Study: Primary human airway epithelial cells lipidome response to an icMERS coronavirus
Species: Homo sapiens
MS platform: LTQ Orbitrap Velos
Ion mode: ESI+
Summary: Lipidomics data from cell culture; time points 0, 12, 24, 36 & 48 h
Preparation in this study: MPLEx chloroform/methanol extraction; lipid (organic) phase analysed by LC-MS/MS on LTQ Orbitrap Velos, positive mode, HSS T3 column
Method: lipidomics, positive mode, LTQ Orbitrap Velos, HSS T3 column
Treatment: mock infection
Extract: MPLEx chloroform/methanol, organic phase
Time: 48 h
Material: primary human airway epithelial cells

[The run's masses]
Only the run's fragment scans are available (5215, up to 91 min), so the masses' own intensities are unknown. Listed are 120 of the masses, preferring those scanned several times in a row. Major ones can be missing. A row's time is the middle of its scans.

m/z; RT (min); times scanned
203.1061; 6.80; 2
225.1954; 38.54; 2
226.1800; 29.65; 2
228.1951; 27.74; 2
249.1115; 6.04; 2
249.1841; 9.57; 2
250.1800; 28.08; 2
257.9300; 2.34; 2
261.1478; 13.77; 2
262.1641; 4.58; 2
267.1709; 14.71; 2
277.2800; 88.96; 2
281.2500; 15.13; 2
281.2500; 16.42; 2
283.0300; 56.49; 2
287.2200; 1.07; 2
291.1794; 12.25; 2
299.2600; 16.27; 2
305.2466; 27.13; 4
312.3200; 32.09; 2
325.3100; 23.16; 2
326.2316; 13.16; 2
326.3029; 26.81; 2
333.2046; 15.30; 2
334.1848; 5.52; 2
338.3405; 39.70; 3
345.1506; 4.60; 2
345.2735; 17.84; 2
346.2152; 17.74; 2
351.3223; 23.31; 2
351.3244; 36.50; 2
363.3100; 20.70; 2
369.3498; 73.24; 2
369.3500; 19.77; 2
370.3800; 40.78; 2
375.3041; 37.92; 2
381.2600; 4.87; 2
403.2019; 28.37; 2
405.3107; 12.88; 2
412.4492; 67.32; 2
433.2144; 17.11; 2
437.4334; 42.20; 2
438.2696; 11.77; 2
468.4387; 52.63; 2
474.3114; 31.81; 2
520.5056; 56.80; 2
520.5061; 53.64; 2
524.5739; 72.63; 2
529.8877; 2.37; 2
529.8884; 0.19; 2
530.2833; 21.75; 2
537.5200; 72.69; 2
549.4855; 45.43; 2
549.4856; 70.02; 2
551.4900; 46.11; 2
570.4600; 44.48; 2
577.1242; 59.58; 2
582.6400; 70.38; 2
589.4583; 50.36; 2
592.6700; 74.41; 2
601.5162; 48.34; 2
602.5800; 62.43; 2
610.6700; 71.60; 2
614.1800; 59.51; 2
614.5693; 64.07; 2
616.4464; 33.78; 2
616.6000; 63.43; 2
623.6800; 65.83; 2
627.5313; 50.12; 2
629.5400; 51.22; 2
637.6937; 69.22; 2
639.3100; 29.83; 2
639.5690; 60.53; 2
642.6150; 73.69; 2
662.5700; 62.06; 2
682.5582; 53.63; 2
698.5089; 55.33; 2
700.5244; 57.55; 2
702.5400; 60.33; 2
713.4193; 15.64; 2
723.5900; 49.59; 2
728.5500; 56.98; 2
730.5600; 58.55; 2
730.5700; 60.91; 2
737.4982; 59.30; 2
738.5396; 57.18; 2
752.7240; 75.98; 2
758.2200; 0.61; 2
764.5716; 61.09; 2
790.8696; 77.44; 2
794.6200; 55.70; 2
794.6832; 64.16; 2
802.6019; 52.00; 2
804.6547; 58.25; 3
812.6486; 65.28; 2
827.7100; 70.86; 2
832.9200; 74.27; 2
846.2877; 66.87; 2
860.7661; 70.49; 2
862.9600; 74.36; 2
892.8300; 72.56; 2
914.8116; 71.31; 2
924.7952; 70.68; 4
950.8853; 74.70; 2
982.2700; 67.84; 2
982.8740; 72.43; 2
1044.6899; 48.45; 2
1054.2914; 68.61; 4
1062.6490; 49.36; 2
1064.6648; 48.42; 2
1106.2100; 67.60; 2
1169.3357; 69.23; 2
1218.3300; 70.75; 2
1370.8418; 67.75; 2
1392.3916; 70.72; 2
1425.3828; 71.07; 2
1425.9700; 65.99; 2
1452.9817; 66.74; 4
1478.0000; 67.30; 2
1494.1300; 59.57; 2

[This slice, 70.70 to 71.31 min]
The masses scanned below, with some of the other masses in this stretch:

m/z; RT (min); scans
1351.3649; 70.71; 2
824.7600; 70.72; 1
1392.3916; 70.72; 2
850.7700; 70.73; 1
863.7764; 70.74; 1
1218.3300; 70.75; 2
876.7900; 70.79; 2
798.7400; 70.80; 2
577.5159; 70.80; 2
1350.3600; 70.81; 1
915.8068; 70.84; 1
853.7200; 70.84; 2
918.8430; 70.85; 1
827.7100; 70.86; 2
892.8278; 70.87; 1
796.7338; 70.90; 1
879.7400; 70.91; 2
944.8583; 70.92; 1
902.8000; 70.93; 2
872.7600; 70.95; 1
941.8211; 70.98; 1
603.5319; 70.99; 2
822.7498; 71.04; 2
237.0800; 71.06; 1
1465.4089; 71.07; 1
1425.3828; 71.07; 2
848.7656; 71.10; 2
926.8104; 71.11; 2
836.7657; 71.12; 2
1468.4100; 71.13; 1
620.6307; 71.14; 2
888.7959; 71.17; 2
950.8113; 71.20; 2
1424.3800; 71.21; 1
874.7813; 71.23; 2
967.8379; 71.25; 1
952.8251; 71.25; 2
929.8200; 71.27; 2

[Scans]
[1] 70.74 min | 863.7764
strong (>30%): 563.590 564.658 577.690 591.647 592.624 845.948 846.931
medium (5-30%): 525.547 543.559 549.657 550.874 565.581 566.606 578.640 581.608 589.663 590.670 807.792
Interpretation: Best ion formula, uncertain: C53H103N2O6+. Another ion of the same compound would help confirm this.

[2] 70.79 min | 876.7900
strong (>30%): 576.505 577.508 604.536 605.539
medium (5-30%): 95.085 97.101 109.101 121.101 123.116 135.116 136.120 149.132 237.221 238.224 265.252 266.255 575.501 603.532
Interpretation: Fragments with one fitting formula: 149.132 C11H17+, 135.116 C10H15+, 123.116 C9H15+, 121.101 C9H13+, 109.101 C8H13+, 97.101 C7H13+, 95.085 C7H11+. No formula scored well. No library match.

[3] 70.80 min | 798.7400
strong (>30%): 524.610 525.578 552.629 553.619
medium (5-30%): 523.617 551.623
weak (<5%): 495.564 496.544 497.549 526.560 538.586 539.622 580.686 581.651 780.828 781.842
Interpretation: Best ion formula, uncertain: C49H98NO6+. The selected precursor is its M+2 isotope peak.

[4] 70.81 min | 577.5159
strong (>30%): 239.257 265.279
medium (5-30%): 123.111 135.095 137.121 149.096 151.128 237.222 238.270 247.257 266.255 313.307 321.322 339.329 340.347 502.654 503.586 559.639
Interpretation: Ion formula C37H69O4+; adduct and structure open. This scan alone may not settle the call.

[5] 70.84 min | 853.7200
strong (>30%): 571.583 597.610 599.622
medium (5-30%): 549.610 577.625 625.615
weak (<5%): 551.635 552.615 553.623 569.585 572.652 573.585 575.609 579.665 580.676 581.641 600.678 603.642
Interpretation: Ion formula C53H98NaO6+; adduct and structure open. This scan alone may not settle the call.

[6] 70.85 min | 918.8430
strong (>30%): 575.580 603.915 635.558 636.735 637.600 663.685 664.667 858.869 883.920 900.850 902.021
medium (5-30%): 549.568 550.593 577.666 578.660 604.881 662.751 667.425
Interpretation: Best ion formula, uncertain: C58H112NO6+.

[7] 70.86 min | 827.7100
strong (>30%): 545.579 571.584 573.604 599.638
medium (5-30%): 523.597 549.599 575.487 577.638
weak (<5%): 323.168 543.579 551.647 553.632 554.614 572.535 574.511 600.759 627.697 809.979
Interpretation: Ion formula C51H96NaO6+; adduct and structure open. This scan alone may not settle the call.

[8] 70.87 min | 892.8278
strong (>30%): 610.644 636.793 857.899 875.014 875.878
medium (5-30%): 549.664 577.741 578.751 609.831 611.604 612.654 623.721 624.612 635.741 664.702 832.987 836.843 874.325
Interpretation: Best ion formula, uncertain: C56H110NO6+.

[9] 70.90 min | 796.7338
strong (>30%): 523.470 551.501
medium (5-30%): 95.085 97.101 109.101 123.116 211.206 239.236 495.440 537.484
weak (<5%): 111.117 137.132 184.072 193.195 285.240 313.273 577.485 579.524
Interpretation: Level 3: TG 46:0 | C49H94O6 | [M+NH4]+.
Fragment ions:
551.501 C35H67O4+
537.484 C34H65O4+
523.470 C33H63O4+
495.440 C31H59O4+
239.236 C16H31O+
211.206 C14H27O+
137.132 C10H17+
123.116 C9H15+
109.101 C8H13+
97.101 C7H13+
95.085 C7H11+

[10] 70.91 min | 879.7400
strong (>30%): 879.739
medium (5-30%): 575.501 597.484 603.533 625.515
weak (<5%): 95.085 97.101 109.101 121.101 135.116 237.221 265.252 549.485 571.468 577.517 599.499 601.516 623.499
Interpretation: Likely formula C55H100O6 ([M+Na]+, ion C55H100NaO6+).
Fragment ions:
879.739 precursor
623.499 C39H68NaO4+
571.468 C35H64NaO4+
265.252 C18H33O+
135.116 C10H15+
121.101 C9H13+
109.101 C8H13+
97.101 C7H13+
95.085 C7H11+

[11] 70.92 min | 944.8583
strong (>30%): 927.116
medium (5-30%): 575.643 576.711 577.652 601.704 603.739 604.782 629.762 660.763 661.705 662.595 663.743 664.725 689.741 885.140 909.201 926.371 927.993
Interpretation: Best ion formula, uncertain: C60H114NO6+.

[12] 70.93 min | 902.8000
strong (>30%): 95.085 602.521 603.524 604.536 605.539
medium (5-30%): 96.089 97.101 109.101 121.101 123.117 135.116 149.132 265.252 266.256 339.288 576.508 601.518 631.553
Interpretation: Fragments with one fitting formula: 149.132 C11H17+, 135.116 C10H15+, 123.117 C9H15+, 121.101 C9H13+, 109.101 C8H13+, 97.101 C7H13+, 95.085 C7H11+. No formula scored well. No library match.

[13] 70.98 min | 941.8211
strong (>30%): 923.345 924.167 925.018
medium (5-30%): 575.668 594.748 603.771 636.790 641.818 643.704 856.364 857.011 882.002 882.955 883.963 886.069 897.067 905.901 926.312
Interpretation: Best ion formula, uncertain: C59H109N2O6+. Another ion of the same compound would help confirm this. Some main peaks are unassigned, so the spectrum may be mixed.

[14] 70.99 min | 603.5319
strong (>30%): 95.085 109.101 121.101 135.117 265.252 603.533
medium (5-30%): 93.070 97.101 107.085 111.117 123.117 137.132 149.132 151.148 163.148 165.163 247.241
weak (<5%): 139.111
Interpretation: Likely formula C39H72O5 ([M+H-H2O]+, ion C39H71O4+). Class: Glycerolipids.
Fragment ions:
603.533 precursor
265.252 C18H33O+
247.241 C18H31+
165.163 C12H21+
163.148 C12H19+
151.148 C11H19+
149.132 C11H17+
139.111 C9H15O+
137.132 C10H17+
135.117 C10H15+
123.117 C9H15+
121.101 C9H13+
111.117 C8H15+
109.101 C8H13+
107.085 C8H11+
97.101 C7H13+
95.085 C7H11+
93.070 C7H9+

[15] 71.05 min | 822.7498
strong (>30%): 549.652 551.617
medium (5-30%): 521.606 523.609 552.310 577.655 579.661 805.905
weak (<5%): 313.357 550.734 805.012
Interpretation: Ion formula C51H100NO6+; adduct and structure open. This scan alone may not settle the call.

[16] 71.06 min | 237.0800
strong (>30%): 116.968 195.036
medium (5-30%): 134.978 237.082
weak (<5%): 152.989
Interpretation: Reads as inorganic or metal-containing ion.

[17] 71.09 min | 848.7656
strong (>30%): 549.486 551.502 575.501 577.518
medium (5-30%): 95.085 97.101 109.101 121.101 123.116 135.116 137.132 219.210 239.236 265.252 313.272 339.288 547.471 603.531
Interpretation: Level 3: TG 50:2 | C53H98O6 | [M+NH4]+.
Fragment ions:
603.531 C39H71O4+
577.518 C37H69O4+
575.501 C37H67O4+
551.502 C35H67O4+
549.486 C35H65O4+
547.471 C35H63O4+
339.288 C21H39O3+
313.272 C19H37O3+
265.252 C18H33O+
239.236 C16H31O+
219.210 C16H27+
137.132 C10H17+
135.116 C10H15+
123.116 C9H15+
121.101 C9H13+
109.101 C8H13+
97.101 C7H13+
95.085 C7H11+

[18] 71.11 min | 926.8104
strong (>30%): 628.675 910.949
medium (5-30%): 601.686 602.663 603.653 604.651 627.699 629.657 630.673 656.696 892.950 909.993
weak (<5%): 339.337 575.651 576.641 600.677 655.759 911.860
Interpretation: Best ion formula, uncertain: C59H108NO6+.

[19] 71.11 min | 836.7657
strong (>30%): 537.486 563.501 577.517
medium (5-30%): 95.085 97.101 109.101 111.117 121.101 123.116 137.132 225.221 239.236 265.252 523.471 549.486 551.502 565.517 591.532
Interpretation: [M+NH4]+ of TG 49:1, C52H98O6 (rule-based lipid annotation).
Fragment ions:
591.532 C38H71O4+
577.517 C37H69O4+
565.517 C36H69O4+
563.501 C36H67O4+
551.502 C35H67O4+
549.486 C35H65O4+
537.486 C34H65O4+
523.471 C33H63O4+
265.252 C18H33O+
239.236 C16H31O+
225.221 C15H29O+
137.132 C10H17+
123.116 C9H15+
121.101 C9H13+
111.117 C8H15+
109.101 C8H13+
97.101 C7H13+
95.085 C7H11+

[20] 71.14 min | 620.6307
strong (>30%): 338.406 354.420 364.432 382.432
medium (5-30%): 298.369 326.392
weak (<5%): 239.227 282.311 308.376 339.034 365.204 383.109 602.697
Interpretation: Ion formula C41H82NO2+; adduct and structure open. This scan alone may not settle the call. Some main peaks are unassigned, so the spectrum may be mixed.

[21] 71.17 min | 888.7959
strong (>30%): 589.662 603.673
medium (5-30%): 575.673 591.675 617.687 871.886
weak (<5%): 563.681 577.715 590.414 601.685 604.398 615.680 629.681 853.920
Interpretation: Best ion formula, uncertain: C56H106NO6+.
Fragment ions:
589.662 C42H85+

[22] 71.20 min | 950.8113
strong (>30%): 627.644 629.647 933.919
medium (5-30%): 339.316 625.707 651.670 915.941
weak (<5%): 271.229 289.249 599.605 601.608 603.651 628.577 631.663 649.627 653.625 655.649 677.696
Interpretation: Best ion formula, uncertain: C61H108NO6+. Class: Glycerolipids.
Fragment ions:
627.644 C44H83O+

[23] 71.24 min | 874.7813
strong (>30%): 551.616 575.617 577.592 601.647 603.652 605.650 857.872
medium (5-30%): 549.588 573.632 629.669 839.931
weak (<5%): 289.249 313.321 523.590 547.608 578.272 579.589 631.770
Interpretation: Best ion formula, uncertain: C55H104NO6+.

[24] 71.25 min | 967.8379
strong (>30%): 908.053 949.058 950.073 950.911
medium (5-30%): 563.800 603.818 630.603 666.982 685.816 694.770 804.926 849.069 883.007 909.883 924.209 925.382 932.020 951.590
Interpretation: Best ion formula, uncertain: C61H111N2O6+. Another ion of the same compound would help confirm this.

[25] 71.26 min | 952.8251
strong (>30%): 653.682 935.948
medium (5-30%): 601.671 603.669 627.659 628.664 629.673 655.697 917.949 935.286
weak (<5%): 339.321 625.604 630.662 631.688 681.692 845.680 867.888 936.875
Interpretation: Best ion formula, uncertain: C61H110NO6+. This scan alone may not settle the call.

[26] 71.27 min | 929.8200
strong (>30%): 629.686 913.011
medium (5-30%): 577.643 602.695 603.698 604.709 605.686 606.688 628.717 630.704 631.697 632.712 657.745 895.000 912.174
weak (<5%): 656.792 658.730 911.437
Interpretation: Best ion formula, uncertain: C58H109N2O6+. Another ion of the same compound would help confirm this.

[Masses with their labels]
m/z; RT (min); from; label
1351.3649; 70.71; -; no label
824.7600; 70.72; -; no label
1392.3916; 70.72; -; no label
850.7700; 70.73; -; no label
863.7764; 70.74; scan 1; tentatively C53H103N2O6+
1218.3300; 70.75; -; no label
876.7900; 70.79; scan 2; no label
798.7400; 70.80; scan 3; perhaps an isotope peak of C49H98NO6+
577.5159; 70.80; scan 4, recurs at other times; probably C37H69O4+ (perhaps background, or a peak's tail)
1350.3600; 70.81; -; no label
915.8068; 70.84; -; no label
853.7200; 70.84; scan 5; probably C53H98NaO6+
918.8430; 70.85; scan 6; tentatively C58H112NO6+
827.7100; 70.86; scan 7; probably C51H96NaO6+
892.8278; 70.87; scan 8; tentatively C56H110NO6+
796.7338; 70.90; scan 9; TG 46:0, C49H94O6 [M+NH4]+
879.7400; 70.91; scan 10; probably C55H100O6 [M+Na]+
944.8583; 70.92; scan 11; tentatively C60H114NO6+
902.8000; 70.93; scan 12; no label
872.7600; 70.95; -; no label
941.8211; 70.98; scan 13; tentatively C59H109N2O6+ (the spectrum may be mixed)
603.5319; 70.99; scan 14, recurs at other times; probably C39H72O5 [M+H-H2O]+ (perhaps background, or a peak's tail)
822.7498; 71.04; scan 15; probably C51H100NO6+
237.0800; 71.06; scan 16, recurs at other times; probably an inorganic or metal-containing ion (perhaps background, or a peak's tail)
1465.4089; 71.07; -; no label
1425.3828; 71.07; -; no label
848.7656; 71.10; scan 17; TG 50:2, C53H98O6 [M+NH4]+
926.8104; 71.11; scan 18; tentatively C59H108NO6+
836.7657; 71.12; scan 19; TG 49:1, C52H98O6 [M+NH4]+
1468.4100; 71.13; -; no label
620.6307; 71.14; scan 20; probably C41H82NO2+ (the spectrum may be mixed)
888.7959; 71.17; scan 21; tentatively C56H106NO6+
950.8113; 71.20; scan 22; tentatively C61H108NO6+
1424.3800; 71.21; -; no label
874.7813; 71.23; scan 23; tentatively C55H104NO6+
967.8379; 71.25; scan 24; tentatively C61H111N2O6+
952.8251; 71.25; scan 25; tentatively C61H110NO6+
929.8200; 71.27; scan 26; tentatively C58H109N2O6+